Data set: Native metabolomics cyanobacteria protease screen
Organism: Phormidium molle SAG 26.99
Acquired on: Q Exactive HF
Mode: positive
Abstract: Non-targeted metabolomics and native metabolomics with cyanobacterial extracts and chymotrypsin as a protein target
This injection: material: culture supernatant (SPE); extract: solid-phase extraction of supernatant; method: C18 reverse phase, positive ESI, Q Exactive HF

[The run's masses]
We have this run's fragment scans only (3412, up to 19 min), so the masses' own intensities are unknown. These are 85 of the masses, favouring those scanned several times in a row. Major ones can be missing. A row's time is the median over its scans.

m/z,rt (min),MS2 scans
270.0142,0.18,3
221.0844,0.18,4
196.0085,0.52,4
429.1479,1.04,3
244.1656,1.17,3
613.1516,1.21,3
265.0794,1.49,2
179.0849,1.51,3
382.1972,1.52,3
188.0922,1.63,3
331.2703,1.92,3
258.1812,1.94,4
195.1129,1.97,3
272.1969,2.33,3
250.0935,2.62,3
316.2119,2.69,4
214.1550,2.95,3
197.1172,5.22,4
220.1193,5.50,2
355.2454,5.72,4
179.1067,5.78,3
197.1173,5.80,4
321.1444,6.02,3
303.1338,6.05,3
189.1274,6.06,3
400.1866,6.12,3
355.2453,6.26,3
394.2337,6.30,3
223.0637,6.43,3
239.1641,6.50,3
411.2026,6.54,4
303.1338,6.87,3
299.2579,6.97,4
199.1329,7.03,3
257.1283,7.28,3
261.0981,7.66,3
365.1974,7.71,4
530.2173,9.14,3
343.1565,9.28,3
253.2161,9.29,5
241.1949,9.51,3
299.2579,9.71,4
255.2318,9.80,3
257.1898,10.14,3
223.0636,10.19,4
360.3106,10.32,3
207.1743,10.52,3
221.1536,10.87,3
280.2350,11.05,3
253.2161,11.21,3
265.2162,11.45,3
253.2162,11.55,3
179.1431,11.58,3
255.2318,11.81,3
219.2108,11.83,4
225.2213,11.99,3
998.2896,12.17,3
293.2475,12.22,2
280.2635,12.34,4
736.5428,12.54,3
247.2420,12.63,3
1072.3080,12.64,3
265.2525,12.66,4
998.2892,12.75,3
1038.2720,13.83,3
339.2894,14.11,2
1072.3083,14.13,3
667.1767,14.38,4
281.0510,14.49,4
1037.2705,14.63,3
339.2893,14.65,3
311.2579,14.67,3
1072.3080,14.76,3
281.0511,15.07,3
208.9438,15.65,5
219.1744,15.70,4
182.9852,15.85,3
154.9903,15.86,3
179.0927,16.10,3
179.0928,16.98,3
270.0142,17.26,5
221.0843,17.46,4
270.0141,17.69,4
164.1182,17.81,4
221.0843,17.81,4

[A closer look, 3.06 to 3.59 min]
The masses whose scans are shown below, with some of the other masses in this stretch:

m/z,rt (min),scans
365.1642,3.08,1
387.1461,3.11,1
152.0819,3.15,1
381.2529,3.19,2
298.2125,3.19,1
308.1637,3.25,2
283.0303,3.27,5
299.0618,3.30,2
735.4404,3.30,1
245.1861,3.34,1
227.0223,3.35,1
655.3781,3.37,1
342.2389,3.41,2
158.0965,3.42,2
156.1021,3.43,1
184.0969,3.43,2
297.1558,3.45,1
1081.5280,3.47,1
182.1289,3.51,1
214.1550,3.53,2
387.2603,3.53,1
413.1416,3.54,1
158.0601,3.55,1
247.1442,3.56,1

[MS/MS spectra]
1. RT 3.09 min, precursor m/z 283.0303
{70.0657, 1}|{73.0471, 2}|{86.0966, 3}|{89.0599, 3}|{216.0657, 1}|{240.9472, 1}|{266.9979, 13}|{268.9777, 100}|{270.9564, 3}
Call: Likely inorganic or metal-containing ion. Confidence 0.80.

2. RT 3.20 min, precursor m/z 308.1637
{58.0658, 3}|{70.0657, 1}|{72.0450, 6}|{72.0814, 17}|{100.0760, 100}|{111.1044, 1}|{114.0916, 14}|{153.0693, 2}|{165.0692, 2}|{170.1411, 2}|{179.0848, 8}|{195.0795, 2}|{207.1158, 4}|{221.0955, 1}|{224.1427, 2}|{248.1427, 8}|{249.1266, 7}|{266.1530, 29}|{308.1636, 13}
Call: C12H26N3O4S+; most likely C12H25N3O4S as [M+H]+. No structure assigned. Confidence 0.84. Likely class: Carboxylic acids and derivatives.
Fragment ions:
- 72.0450 = C3H6NO+
- 72.0814 = C4H10N+
- 100.0760 = C5H10NO+
- 114.0916 = C6H12NO+
- 179.0848 = C6H15N2O2S+
- 207.1158 = C8H19N2O2S+
- 248.1427 = C10H22N3O2S+
- 249.1266 = C10H21N2O3S+
- 266.1530 = C10H24N3O3S+
- 308.1636 = C12H26N3O4S+ (precursor)
Ranked candidates for C12H25N3O4S [M+H]+:
- CC(=O)NCCCCN(CCCNC(C)=O)S(C)(=O)=O (in silico) (0.12)
- none of these (0.88)

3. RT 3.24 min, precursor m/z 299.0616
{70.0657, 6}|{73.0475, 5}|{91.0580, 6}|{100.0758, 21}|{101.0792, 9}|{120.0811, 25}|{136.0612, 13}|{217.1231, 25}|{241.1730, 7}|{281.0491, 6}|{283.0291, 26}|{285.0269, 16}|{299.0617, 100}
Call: Small ions: 70.0657 C4H8N+. Possible markers: 70.0657 (proline immonium).

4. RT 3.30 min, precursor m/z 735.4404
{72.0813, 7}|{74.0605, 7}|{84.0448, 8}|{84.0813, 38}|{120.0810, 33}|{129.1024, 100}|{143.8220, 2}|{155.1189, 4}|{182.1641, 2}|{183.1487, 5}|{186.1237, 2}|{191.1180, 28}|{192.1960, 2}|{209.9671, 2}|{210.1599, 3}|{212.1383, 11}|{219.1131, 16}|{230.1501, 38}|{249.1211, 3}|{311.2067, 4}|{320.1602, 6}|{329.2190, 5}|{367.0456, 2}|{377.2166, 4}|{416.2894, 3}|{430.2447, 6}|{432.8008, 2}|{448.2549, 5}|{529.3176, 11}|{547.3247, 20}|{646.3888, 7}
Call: C35H59N8O9+; most likely C35H58N8O9 as [M+H]+. No structure assigned. Confidence 0.97. Likely class: Polypeptides.
Fragment ions:
- 72.0813 = C4H10N+
- 74.0605 = C3H8NO+
- 84.0448 = C4H6NO+
- 84.0813 = C5H10N+
- 120.0810 = C8H10N+
- 129.1024 = C6H13N2O+
- 191.1180 = C11H15N2O+
- 212.1383 = C8H16N6O+•
- 219.1131 = C12H15N2O2+
- 230.1501 = C10H20N3O3+
- 311.2067 = C14H31O7+
- 329.2190 = C15H29N4O4+
- 430.2447 = C21H36NO8+
- 448.2549 = C21H38NO9+
- 547.3247 = C27H43N6O6+
Ranked candidates for C35H58N8O9 [M+H]+:
- CC(N)C(=O)NC(Cc1ccccc1)C(=O)NC(C(=O)NC(CCCCN)C(=O)NC(C(=O)NC(C(=O)NC(C)C(=O)O)C(C)C)C(C)C)C(C)O (in silico) (0.14)
- none of these (0.86)

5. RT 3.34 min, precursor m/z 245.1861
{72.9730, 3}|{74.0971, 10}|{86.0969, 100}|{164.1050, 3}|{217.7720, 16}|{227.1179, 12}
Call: C12H25N2O3+; most likely C12H24N2O3 as [M+H]+. No structure assigned. Confidence 0.86.
Fragment ions:
- 74.0971 = C4H12N+
- 86.0969 = C5H12N+
Ranked candidates for C12H24N2O3 [M+H]+:
- Leucylleucine, CC(C)CC(N)C(=O)NC(CC(C)C)C(=O)O (0.29)
- none of these (0.71)

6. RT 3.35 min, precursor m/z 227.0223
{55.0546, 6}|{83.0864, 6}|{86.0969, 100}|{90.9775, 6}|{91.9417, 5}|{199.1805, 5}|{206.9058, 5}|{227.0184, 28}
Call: Likely inorganic or metal-containing ion. A better scan would help confirm this. Confidence 0.78.

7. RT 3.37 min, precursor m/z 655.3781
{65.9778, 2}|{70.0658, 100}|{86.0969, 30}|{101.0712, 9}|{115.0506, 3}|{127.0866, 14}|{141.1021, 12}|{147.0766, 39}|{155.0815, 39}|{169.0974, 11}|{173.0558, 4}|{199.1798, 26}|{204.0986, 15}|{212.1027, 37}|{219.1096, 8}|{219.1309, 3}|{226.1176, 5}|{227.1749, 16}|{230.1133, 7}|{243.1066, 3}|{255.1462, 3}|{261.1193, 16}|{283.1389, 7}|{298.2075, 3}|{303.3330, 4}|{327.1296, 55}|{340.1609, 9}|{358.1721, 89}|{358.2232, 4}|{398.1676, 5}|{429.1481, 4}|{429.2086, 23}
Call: Small ions: 169.0974 C8H13N2O2+, 155.0815 C7H11N2O2+, 147.0766 C5H11N2O3+, 127.0866 C6H11N2O+, 101.0712 C4H9N2O+, 86.0969 C5H12N+, 70.0658 C4H8N+. Possible markers: 86.0969 (leucine or isoleucine immonium), 70.0658 (proline immonium).

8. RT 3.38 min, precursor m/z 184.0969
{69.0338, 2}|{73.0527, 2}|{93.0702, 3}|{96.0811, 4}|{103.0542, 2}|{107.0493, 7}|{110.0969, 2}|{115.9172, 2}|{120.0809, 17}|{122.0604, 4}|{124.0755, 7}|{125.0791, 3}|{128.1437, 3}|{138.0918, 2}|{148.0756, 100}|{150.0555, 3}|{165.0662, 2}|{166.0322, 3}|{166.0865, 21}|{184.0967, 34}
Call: C9H14NO3+; most likely C9H13NO3 as [M+H]+. No structure assigned. Confidence 0.91.
Fragment ions:
- 107.0493 = C7H7O+
- 120.0809 = C8H10N+
- 124.0755 = C7H10NO+
- 148.0756 = C9H10NO+
- 166.0865 = C9H12NO2+
- 184.0967 = C9H14NO3+ (precursor)
Ranked candidates for C9H13NO3 [M+H]+:
- 7-methyl-6,7a-dihydro-5H-cyclopenta[c]pyridine-4a,5,7-triol, CC1(O)CC(O)C2(O)C=CN=CC12 (0.06)
- 4-(2-hydroxyethyl)-5-(hydroxymethyl)-2-methylpyridin-3-ol, Cc1ncc(CO)c(CCO)c1O (0.05)
- none of these (0.89)

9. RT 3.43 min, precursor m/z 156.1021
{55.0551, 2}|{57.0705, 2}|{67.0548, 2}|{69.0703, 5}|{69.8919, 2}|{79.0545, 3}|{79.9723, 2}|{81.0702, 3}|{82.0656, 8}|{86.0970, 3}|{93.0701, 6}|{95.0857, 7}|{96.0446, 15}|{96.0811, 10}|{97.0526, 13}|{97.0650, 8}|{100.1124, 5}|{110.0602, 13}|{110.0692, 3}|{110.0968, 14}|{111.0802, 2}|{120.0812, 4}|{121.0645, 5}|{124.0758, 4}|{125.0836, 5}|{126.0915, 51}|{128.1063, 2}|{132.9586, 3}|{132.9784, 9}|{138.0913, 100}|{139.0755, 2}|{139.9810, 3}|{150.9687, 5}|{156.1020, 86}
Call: C8H14NO2+; most likely C8H13NO2 as [M+H]+. No structure assigned. Confidence 0.81.
Fragment ions:
- 69.0703 = C5H9+
- 82.0656 = C5H8N+
- 93.0701 = C7H9+
- 95.0857 = C7H11+
- 96.0446 = C5H6NO+
- 96.0811 = C6H10N+
- 97.0650 = C6H9O+
- 100.1124 = C6H14N+
- 110.0602 = C6H8NO+
- 110.0968 = C7H12N+
- 121.0645 = C8H9O+
- 126.0915 = C7H12NO+
- 138.0913 = C8H12NO+
- 156.1020 = C8H14NO2+ (precursor)

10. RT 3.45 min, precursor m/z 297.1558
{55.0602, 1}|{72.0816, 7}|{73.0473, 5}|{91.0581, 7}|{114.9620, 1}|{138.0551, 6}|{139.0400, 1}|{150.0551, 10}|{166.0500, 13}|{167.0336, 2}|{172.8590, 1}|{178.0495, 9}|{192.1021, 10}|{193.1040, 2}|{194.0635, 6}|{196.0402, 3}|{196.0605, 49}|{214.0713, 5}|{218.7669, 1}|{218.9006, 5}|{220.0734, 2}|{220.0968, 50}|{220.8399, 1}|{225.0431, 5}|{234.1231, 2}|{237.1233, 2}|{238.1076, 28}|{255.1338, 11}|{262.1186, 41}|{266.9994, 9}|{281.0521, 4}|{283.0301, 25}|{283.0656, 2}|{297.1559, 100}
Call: Precursor loses H2O + NH3 to 262.1186. Small ions: 166.0500 C8H8NO3+, 138.0551 C7H8NO2+. Tentative formulas, best first: C13H21N4O4+, score 0.47.

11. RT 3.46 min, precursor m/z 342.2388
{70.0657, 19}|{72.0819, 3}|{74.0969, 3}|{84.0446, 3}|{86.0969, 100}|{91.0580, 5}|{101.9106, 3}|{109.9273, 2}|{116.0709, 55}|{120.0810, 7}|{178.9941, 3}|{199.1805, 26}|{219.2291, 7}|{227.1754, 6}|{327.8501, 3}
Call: Tentatively Ile-Ile-Pro, CCC(C)C(N)C(=O)NC(C(=O)N1CCCC1C(=O)O)C(C)CC or a related isomer (C17H31N3O4, [M+H]+). Confidence 0.52. Likely class: Carboxylic acids and derivatives.
Fragment ions:
- 70.0657 = C4H8N+
- 86.0969 = C5H12N+
- 116.0709 = C5H10NO2+
- 120.0810 = C8H10N+
- 199.1805 = C11H23N2O+
- 227.1754 = C12H23N2O2+
Ranked candidates for C17H31N3O4 [M+H]+:
- Ile-Ile-Pro, CCC(C)C(N)C(=O)NC(C(=O)N1CCCC1C(=O)O)C(C)CC (0.25)
- Ile-Leu-Pro, CCC(C)C(N)C(=O)NC(CC(C)C)C(=O)N1CCCC1C(=O)O (0.08)
- Leu-Ile-Pro, CCC(C)C(NC(=O)C(N)CC(C)C)C(=O)N1CCCC1C(=O)O (0.05)
- Leu-Leu-Pro, CC(C)CC(N)C(=O)NC(CC(C)C)C(=O)N1CCCC1C(=O)O (0.05)
- none of these (0.57)

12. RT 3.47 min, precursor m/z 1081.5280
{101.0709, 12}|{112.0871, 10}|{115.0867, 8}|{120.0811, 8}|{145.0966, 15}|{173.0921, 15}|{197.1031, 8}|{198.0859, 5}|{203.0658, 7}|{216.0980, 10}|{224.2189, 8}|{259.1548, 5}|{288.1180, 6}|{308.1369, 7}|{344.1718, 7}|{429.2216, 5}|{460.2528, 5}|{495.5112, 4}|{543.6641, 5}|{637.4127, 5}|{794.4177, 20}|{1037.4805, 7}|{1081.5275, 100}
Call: Small ions: 173.0921 C7H13N2O3+, 120.0811 C8H10N+, 115.0867 C5H11N2O+, 112.0871 C5H10N3+, 101.0709 C4H9N2O+. Possible markers: 120.0811 (phenylalanine immonium).

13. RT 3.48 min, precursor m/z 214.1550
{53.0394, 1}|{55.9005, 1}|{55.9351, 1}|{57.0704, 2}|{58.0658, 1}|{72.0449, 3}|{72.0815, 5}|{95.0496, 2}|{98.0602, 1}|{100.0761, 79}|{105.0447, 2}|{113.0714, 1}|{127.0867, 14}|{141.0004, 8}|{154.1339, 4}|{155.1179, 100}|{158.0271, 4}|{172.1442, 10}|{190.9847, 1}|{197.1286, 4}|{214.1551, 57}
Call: The ion is C10H20N3O2+. Confidence 0.94.
Fragment ions:
- 72.0815 = C4H10N+
- 100.0761 = C5H10NO+
- 127.0867 = C6H11N2O+
- 154.1339 = C8H16N3+
- 155.1179 = C8H15N2O+
- 172.1442 = C8H18N3O+
- 214.1551 = C10H20N3O2+ (precursor)

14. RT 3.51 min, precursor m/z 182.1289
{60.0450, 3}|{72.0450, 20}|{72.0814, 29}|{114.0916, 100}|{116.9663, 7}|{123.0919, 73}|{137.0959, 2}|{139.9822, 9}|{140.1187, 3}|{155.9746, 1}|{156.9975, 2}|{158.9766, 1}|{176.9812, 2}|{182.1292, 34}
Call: C9H16N3O+; most likely C9H15N3O as [M+H]+. No structure assigned. Confidence 0.98.
Fragment ions:
- 72.0450 = C3H6NO+
- 72.0814 = C4H10N+
- 114.0916 = C6H12NO+
- 123.0919 = C7H11N2+
- 182.1292 = C9H16N3O+ (precursor)
Ranked candidates for C9H15N3O [M+H]+:
- CC(=O)NCCCCn1cccn1 (in silico) (0.15)
- N-(4-imidazol-1-ylbutyl)acetamide, CC(=O)NCCCCn1ccnc1 (0.11)
- none of these (0.74)

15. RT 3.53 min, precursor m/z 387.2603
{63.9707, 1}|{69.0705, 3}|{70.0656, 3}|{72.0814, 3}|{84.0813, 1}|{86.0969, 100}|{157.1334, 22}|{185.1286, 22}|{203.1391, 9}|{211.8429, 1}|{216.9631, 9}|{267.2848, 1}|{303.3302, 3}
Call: C18H35N4O5+; most likely C18H34N4O5 as [M+H]+. No structure assigned. Confidence 0.93.
Fragment ions:
- 86.0969 = C5H12N+
- 157.1334 = C8H17N2O+
- 185.1286 = C9H17N2O2+
- 203.1391 = C9H19N2O3+
Ranked candidates for C18H34N4O5 [M+H]+:
- CCC(C)C(N)C(=O)NC(C)C(=O)NC(C)C(=O)NC(C(=O)O)C(C)CC (0.05)
- CC(C)CC(N)C(=O)NC(C)C(=O)NC(C)C(=O)NC(CC(C)C)C(=O)O (in silico) (0.04)
- CC(C)CC(NC(=O)C(C)NC(=O)C(CC(C)C)NC(=O)C(C)N)C(=O)O (0.04)
- none of these (0.87)

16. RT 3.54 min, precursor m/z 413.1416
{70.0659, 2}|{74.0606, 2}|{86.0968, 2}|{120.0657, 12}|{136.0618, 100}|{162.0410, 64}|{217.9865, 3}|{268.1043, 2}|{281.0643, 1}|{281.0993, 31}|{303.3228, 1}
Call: Neutral formula C15H20N6O8 ([M+H]+); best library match N6-Threonylcarbamoyladenosine, SMILES CC(O)C(NC(=O)Nc1ncnc2c1ncn2C1OC(CO)C(O)C1O)C(=O)O.
Fragment ions:
- 74.0606 = C3H8NO+
- 120.0657 = C4H10NO3+ (piece *NC(C(=O)O)C(C)O)
- 136.0618 = C5H6N5+ protonated adenine

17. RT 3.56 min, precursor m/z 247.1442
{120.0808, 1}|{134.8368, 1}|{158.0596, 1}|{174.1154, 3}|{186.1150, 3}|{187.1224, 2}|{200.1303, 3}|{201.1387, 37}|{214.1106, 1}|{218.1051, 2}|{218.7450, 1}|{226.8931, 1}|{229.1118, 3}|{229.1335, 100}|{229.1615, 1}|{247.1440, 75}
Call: The ion is C14H19N2O2+. Confidence 1.00.
Fragment ions:
- 201.1387 = C13H17N2+
- 229.1335 = C14H17N2O+
- 247.1440 = C14H19N2O2+ (precursor)

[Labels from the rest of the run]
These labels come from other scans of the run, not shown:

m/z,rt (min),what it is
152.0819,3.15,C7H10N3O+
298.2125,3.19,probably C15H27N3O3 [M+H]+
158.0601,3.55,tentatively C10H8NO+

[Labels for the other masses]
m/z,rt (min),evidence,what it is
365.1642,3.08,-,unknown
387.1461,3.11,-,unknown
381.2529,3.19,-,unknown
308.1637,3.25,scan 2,probably C12H25N3O4S [M+H]+
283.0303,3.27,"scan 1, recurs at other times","probably an inorganic or metal-containing ion (perhaps background, or a peak's tail)"
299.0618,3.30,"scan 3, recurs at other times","unknown (perhaps background, or a peak's tail)"
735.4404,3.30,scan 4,probably C35H58N8O9 [M+H]+
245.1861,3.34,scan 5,probably C12H24N2O3 [M+H]+
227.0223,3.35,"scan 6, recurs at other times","probably an inorganic or metal-containing ion (perhaps background, or a peak's tail)"
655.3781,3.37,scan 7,unknown
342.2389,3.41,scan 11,"tentatively Ile-Ile-Pro or an isomer, C17H31N3O4 [M+H]+"
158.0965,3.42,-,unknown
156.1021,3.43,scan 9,probably C8H13NO2 [M+H]+
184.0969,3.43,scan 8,probably C9H13NO3 [M+H]+
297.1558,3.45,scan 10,unknown
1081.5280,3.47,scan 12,unknown
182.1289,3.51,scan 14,probably C9H15N3O [M+H]+
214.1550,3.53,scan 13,C10H20N3O2+
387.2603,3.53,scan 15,probably C18H34N4O5 [M+H]+
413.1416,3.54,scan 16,"putatively N6-Threonylcarbamoyladenosine, C15H20N6O8 [M+H]+"
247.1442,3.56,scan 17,C14H19N2O2+